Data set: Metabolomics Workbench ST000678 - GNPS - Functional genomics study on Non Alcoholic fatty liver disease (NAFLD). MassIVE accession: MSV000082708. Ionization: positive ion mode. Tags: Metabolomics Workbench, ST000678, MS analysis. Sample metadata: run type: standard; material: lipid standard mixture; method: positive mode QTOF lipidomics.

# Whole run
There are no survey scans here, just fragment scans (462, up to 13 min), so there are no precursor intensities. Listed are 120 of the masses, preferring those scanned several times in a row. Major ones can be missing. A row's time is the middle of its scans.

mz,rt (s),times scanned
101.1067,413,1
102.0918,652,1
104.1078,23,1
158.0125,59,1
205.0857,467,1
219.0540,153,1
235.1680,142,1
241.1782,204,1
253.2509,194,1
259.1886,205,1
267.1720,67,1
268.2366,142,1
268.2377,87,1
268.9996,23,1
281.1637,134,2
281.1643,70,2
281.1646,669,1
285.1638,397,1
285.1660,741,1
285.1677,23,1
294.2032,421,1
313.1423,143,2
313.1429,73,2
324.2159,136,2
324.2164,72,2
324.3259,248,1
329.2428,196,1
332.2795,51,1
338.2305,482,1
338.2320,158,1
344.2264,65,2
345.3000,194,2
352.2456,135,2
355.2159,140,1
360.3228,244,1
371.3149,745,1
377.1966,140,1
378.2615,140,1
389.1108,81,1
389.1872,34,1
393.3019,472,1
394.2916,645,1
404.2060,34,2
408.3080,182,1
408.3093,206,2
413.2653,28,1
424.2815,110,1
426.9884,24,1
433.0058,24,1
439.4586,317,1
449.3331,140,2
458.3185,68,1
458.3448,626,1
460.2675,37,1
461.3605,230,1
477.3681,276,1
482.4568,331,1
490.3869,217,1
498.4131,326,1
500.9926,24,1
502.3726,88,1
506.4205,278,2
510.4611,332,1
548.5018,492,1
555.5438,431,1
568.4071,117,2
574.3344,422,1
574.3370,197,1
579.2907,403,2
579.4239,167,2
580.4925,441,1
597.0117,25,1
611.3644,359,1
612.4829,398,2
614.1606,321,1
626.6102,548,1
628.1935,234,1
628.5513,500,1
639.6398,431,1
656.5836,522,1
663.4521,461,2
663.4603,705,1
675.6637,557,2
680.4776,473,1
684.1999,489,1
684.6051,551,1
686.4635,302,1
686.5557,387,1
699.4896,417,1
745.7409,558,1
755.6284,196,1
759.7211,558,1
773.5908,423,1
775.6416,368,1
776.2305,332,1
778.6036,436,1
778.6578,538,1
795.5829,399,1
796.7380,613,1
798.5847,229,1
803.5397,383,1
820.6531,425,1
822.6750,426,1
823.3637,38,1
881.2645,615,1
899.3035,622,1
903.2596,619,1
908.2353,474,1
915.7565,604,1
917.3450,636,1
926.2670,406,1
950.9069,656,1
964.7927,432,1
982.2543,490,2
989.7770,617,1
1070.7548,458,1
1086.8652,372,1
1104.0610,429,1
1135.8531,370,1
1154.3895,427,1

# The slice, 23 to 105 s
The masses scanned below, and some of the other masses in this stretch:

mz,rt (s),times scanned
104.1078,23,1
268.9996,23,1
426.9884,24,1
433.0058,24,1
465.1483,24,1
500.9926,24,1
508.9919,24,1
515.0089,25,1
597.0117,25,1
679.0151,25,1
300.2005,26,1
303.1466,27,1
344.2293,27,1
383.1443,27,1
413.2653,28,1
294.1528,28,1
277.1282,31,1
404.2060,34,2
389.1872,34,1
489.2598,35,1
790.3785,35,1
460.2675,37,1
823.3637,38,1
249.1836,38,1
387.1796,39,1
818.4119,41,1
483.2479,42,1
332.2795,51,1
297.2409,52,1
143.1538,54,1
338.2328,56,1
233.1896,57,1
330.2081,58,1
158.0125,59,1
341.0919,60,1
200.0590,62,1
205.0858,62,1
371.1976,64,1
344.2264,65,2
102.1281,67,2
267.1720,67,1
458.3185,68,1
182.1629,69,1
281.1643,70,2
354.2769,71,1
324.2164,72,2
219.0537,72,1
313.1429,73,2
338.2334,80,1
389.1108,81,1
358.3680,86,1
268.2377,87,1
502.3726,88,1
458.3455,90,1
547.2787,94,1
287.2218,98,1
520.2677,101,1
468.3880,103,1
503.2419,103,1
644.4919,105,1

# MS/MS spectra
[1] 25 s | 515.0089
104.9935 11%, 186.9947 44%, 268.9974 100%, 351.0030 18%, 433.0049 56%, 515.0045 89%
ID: Probably not a sample metabolite as such: salt cluster ion, C12H18O12Na7+. Estimated probability 0.92.

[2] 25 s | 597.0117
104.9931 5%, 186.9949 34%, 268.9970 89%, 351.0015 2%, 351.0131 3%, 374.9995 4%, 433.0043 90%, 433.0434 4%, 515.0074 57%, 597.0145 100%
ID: Probably not a sample metabolite as such: salt cluster ion, C14H21O14Na8+. Estimated probability 0.87.

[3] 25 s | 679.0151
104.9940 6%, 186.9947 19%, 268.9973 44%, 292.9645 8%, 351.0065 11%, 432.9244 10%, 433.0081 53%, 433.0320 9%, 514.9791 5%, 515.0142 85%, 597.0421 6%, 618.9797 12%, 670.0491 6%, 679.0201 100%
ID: Probably not a sample metabolite as such: salt cluster ion, C16H24O16Na9+. Estimated probability 0.87.

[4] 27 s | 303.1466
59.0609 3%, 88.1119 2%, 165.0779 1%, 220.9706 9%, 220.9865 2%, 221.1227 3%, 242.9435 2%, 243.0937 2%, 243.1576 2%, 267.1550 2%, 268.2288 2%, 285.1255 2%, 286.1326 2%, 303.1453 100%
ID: Small ions: 88.1119 C5H14N+, 59.0609 C2H7N2+.

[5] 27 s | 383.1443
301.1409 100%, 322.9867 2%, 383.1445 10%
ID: Best ion formula, uncertain: C20H24NaO6+. Estimated probability 0.67.
Annotated peaks: 383.1445: C20H24NaO6+ (precursor); 301.1409: C16H22NaO4+ loss of C4H2O2

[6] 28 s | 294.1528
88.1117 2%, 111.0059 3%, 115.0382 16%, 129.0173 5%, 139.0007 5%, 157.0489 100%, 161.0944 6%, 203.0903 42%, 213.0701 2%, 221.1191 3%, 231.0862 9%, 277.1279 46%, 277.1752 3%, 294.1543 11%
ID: [M+NH4]+ of C12H20O7; a weak lead is Triethyl citrate, CCOC(=O)CC(O)(CC(=O)OCC)C(=O)OCC or something close to it. Estimated probability 0.64.
Chance of each structure for C12H20O7 [M+NH4]+: Triethyl citrate, CCOC(=O)CC(O)(CC(=O)OCC)C(=O)OCC, p=0.45; CCOC(=O)C1OC(C)(OCC)OC1C(=O)OCC, p=0.12; CCOC(=O)C(O)C1CCC(C(O)C(=O)OCC)O1, p=0.08; triethyl 1-hydroxypropane-1,2,3-tricarboxylate, CCOC(=O)CC(C(=O)OCC)C(O)C(=O)OCC, p=0.07; diethyl 3-hydroxy-3-(2-methoxyacetyl)pentanedioate, CCOC(=O)CC(O)(CC(=O)OCC)C(=O)COC, p=0.05; not listed, p=0.23
Annotated peaks: 294.1543: C12H24NO7+ (precursor); 277.1279: C12H21O7+ loss of NH3; 231.0862: C10H15O6+; 203.0903: C9H15O5+ loss of C3H9NO2; 157.0489: C7H9O4+; 129.0173: C5H5O4+; 115.0382: C5H7O3+ loss of C7H17NO4

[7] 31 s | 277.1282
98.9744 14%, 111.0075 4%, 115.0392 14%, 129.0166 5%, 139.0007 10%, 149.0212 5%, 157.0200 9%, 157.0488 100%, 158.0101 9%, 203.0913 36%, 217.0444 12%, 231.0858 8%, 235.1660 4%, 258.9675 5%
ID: [M+H]+ of C12H20O7, probably Triethyl citrate, CCOC(=O)CC(O)(CC(=O)OCC)C(=O)OCC. Estimated probability 0.72. Likely class: Carboxylic acids and derivatives.
Chance of each structure for C12H20O7 [M+H]+: Triethyl citrate, CCOC(=O)CC(O)(CC(=O)OCC)C(=O)OCC, p=0.72; CCOC(=O)C1OC(C)(OCC)OC1C(=O)OCC, p=0.05; diethyl 3-hydroxy-3-(2-methoxyacetyl)pentanedioate, CCOC(=O)CC(O)(CC(=O)OCC)C(=O)COC, p=0.04; not listed, p=0.19
Annotated peaks: 231.0858: C10H15O6+ loss of C2H6O; 203.0913: C9H15O5+ loss of C3H6O2; 157.0488: C7H9O4+ loss of C5H12O3; 115.0392: C5H7O3+ loss of C7H14O4

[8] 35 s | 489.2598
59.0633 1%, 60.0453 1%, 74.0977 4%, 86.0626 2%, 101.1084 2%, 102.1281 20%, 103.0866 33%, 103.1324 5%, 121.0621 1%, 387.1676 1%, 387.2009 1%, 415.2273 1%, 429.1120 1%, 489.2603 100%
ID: Best ion formula, uncertain: C26H37N2O7+. This ion alone may not settle the call. Estimated probability 0.59.
Annotated peaks: 489.2603: C26H37N2O7+ (precursor); 103.0866: C4H11N2O+; 102.1281: C6H16N+

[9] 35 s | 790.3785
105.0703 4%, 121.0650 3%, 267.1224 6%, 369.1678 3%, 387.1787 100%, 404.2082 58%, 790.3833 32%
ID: C44H56NO12+; most likely C22H26O6 as [2M+NH4]+. No structure assigned. This ion alone may not settle the call. Estimated probability 0.77.
Annotated peaks: 790.3833: C44H56NO12+ (precursor); 404.2082: C22H30NO6+; 387.1787: C22H27O6+; 267.1224: C14H19O5+; 105.0703: C8H9+

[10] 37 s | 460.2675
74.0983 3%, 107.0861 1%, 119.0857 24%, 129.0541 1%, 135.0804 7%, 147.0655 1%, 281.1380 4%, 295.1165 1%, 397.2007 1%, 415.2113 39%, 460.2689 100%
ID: Best ion formula, uncertain: C26H38NO6+. Estimated probability 0.59.
Annotated peaks: 460.2689: C26H38NO6+ (precursor); 415.2113: C24H31O6+ loss of C2H7N; 281.1380: C15H21O5+ loss of C11H17NO; 135.0804: C9H11O+; 119.0857: C9H11+

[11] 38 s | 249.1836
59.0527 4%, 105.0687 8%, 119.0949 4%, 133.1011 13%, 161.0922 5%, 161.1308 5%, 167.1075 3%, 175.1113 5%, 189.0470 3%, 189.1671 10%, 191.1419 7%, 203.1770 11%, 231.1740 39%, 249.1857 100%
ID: C16H25O2+; most likely C16H24O2 as [M+H]+. No structure assigned. A better scan would help confirm this. Estimated probability 0.73.
Annotated peaks: 249.1857: C16H25O2+ (precursor); 231.1740: C16H23O+ loss of H2O; 191.1419: C13H19O+ loss of C3H6O; 175.1113: C12H15O+ loss of C4H10O; 133.1011: C10H13+ loss of C6H12O2; 105.0687: C8H9+ loss of C8H16O2

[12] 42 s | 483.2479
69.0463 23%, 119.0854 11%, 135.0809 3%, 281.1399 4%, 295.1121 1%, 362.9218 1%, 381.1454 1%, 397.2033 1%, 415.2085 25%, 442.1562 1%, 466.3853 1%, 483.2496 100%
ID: Small ions: 135.0809 C9H11O+, 119.0854 C9H11+.

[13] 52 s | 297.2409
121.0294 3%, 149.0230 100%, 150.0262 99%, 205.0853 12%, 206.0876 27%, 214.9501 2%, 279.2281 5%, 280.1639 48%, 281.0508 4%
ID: Best ion formula, uncertain: C18H33O3+. A better scan would help confirm this. Much of the strong signal is not assigned to this ion.

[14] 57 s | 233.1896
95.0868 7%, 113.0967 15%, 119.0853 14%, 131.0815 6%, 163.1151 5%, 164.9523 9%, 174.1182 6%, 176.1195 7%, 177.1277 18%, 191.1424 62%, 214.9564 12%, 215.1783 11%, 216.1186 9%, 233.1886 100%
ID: Best ion formula, uncertain: C16H25O+. This spectrum alone may not be enough to confirm it. Estimated probability 0.82.
Annotated peaks: 233.1886: C16H25O+ (precursor); 215.1783: C16H23+ loss of H2O; 191.1424: C13H19O+ loss of C3H6; 177.1277: C12H17O+ loss of C4H8; 176.1195: C12H16O+•; 119.0853: C9H11+ loss of C7H14O; 113.0967: C7H13O+ loss of C9H12

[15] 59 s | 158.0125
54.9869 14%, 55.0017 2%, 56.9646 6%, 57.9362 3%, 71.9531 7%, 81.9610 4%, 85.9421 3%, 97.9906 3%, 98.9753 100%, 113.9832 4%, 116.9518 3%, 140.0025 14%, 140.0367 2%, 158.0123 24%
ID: Likely inorganic or metal-containing ion. Estimated probability 0.80.

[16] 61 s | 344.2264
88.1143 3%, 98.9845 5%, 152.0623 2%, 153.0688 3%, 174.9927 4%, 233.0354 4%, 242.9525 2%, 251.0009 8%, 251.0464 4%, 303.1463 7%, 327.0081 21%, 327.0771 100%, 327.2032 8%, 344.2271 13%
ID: Best ion formula, uncertain: C14H34NO8+. This spectrum alone may not be enough to confirm it. Much of the strong signal is not assigned to this ion.

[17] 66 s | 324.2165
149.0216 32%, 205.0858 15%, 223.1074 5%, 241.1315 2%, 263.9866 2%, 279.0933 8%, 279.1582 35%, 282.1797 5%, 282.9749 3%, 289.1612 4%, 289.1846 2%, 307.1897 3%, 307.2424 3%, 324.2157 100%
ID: Best ion formula, uncertain: C18H30NO4+. A better scan would help confirm this.

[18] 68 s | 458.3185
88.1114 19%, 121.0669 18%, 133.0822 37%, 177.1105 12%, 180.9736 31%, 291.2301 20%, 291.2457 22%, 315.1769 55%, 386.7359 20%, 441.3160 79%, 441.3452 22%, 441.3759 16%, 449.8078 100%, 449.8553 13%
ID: Small ions: 88.1114 C5H14N+.

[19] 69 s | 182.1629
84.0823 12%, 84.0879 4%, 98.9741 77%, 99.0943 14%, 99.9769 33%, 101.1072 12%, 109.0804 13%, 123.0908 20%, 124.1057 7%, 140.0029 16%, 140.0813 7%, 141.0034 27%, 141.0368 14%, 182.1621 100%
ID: Small ions: 123.0908 C7H11N2+, 101.1072 C5H13N2+.

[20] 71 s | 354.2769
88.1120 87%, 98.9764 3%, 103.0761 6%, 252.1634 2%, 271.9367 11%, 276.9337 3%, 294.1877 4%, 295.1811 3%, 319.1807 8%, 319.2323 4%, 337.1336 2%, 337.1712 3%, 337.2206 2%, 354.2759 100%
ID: Small ions: 103.0761 C5H11O2+, 88.1120 C5H14N+.

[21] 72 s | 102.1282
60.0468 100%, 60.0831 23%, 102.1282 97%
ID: Best ion formula, uncertain: C6H16N+.

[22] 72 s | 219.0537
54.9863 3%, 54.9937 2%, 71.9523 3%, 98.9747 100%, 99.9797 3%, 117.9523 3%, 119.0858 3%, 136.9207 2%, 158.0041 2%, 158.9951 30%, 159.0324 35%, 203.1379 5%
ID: Likely metal adduct ion. Estimated probability 0.60.

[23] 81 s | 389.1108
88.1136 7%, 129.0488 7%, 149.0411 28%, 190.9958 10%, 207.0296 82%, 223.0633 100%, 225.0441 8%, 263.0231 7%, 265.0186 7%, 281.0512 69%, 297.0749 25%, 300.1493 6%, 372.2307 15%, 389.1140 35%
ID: Likely siloxane background ion. Estimated probability 0.95.

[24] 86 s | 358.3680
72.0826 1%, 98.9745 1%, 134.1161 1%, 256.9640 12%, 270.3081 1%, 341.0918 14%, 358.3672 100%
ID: Best ion formula, uncertain: C22H48NO2+.

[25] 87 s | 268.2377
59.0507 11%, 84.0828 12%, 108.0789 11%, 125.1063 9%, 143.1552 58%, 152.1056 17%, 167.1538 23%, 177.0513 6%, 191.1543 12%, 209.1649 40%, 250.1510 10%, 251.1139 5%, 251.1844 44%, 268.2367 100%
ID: Neutral losses: C3H9N to 209.1649. Small ions: 167.1538 C10H19N2+, 125.1063 C7H13N2+.

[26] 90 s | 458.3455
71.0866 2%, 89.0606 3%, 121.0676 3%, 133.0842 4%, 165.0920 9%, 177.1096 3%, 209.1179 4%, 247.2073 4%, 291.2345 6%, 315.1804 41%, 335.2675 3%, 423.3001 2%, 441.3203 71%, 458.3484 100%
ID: Neutral losses: NH3 to 441.3203. Formula candidates: C25H48NO6+, score 0.49.

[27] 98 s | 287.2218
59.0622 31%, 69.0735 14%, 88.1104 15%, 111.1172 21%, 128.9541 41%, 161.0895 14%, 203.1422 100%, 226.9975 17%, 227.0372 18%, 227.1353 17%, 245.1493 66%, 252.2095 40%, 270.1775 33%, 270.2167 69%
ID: Best ion formula, uncertain: C16H31O4+.

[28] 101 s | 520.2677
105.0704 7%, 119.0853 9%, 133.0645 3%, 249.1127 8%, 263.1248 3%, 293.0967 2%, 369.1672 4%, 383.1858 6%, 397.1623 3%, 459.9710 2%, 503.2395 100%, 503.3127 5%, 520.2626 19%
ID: Best ion formula, uncertain: C31H38NO6+. Estimated probability 0.58.
Annotated peaks: 520.2626: C31H38NO6+ (precursor); 503.2395: C31H35O6+ loss of NH3; 383.1858: C23H27O5+ loss of C8H11NO; 249.1127: C14H17O4+; 119.0853: C9H11+; 105.0704: C8H9+

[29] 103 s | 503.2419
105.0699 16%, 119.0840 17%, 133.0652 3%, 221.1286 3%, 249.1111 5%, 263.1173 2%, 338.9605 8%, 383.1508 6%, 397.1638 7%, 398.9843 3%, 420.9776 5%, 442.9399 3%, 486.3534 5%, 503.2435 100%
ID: Small ions: 105.0699 C8H9+.

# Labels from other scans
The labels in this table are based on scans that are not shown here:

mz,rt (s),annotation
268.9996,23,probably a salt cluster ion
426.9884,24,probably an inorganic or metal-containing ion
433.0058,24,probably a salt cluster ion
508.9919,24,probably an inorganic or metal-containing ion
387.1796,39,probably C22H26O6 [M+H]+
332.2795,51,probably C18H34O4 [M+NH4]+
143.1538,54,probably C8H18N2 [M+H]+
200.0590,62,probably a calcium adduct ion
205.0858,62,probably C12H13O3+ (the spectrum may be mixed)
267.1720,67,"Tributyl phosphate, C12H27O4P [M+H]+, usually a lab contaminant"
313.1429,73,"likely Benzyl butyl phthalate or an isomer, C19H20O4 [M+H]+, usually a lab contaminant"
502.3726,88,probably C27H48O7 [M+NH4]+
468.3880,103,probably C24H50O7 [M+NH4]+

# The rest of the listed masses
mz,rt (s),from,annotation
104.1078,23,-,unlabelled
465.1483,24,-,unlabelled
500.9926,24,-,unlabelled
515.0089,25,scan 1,probably a salt cluster ion
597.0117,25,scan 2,probably a salt cluster ion
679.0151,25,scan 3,probably a salt cluster ion
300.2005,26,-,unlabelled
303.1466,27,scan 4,unlabelled
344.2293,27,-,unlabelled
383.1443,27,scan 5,tentatively C20H24NaO6+
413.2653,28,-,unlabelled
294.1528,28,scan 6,"tentatively Triethyl citrate or an isomer, C12H20O7 [M+NH4]+, usually a lab contaminant"
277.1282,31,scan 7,"likely Triethyl citrate, C12H20O7 [M+H]+, usually a lab contaminant"
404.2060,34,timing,probably [M+NH4]+ of the molecule that gives 387.1796 (C22H26O6)
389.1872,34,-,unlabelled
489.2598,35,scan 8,tentatively C26H37N2O7+
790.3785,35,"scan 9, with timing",probably [2M+NH4]+ of the molecule that gives 387.1796 (C22H26O6)
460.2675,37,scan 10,tentatively C26H38NO6+
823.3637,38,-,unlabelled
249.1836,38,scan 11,probably C16H24O2 [M+H]+
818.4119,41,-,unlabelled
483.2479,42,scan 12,unlabelled
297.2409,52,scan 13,tentatively C18H33O3+ (the spectrum may be mixed)
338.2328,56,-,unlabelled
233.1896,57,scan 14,tentatively C16H25O+
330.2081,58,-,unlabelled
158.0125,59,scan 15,probably an inorganic or metal-containing ion
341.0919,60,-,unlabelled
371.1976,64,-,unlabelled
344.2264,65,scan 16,tentatively C14H34NO8+ (the spectrum may be mixed)
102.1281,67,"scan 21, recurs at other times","tentatively C6H16N+ (perhaps background, or a peak's tail)"
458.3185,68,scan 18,unlabelled
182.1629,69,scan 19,unlabelled
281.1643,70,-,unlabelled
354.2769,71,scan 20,unlabelled
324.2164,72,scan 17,tentatively C18H30NO4+
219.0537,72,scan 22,probably a metal adduct ion
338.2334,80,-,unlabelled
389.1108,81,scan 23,probably a siloxane background ion
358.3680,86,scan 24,tentatively C22H48NO2+
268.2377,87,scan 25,unlabelled
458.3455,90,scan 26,unlabelled
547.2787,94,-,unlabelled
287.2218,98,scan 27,tentatively C16H31O4+
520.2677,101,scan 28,tentatively C31H38NO6+
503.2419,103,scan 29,unlabelled
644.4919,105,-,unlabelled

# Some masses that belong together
- At 39 s, 3 masses probably come from one molecule, C22H26O6: 387.1796 [M+H]+, 404.2060 [M+NH4]+ and 790.3785 [2M+NH4]+.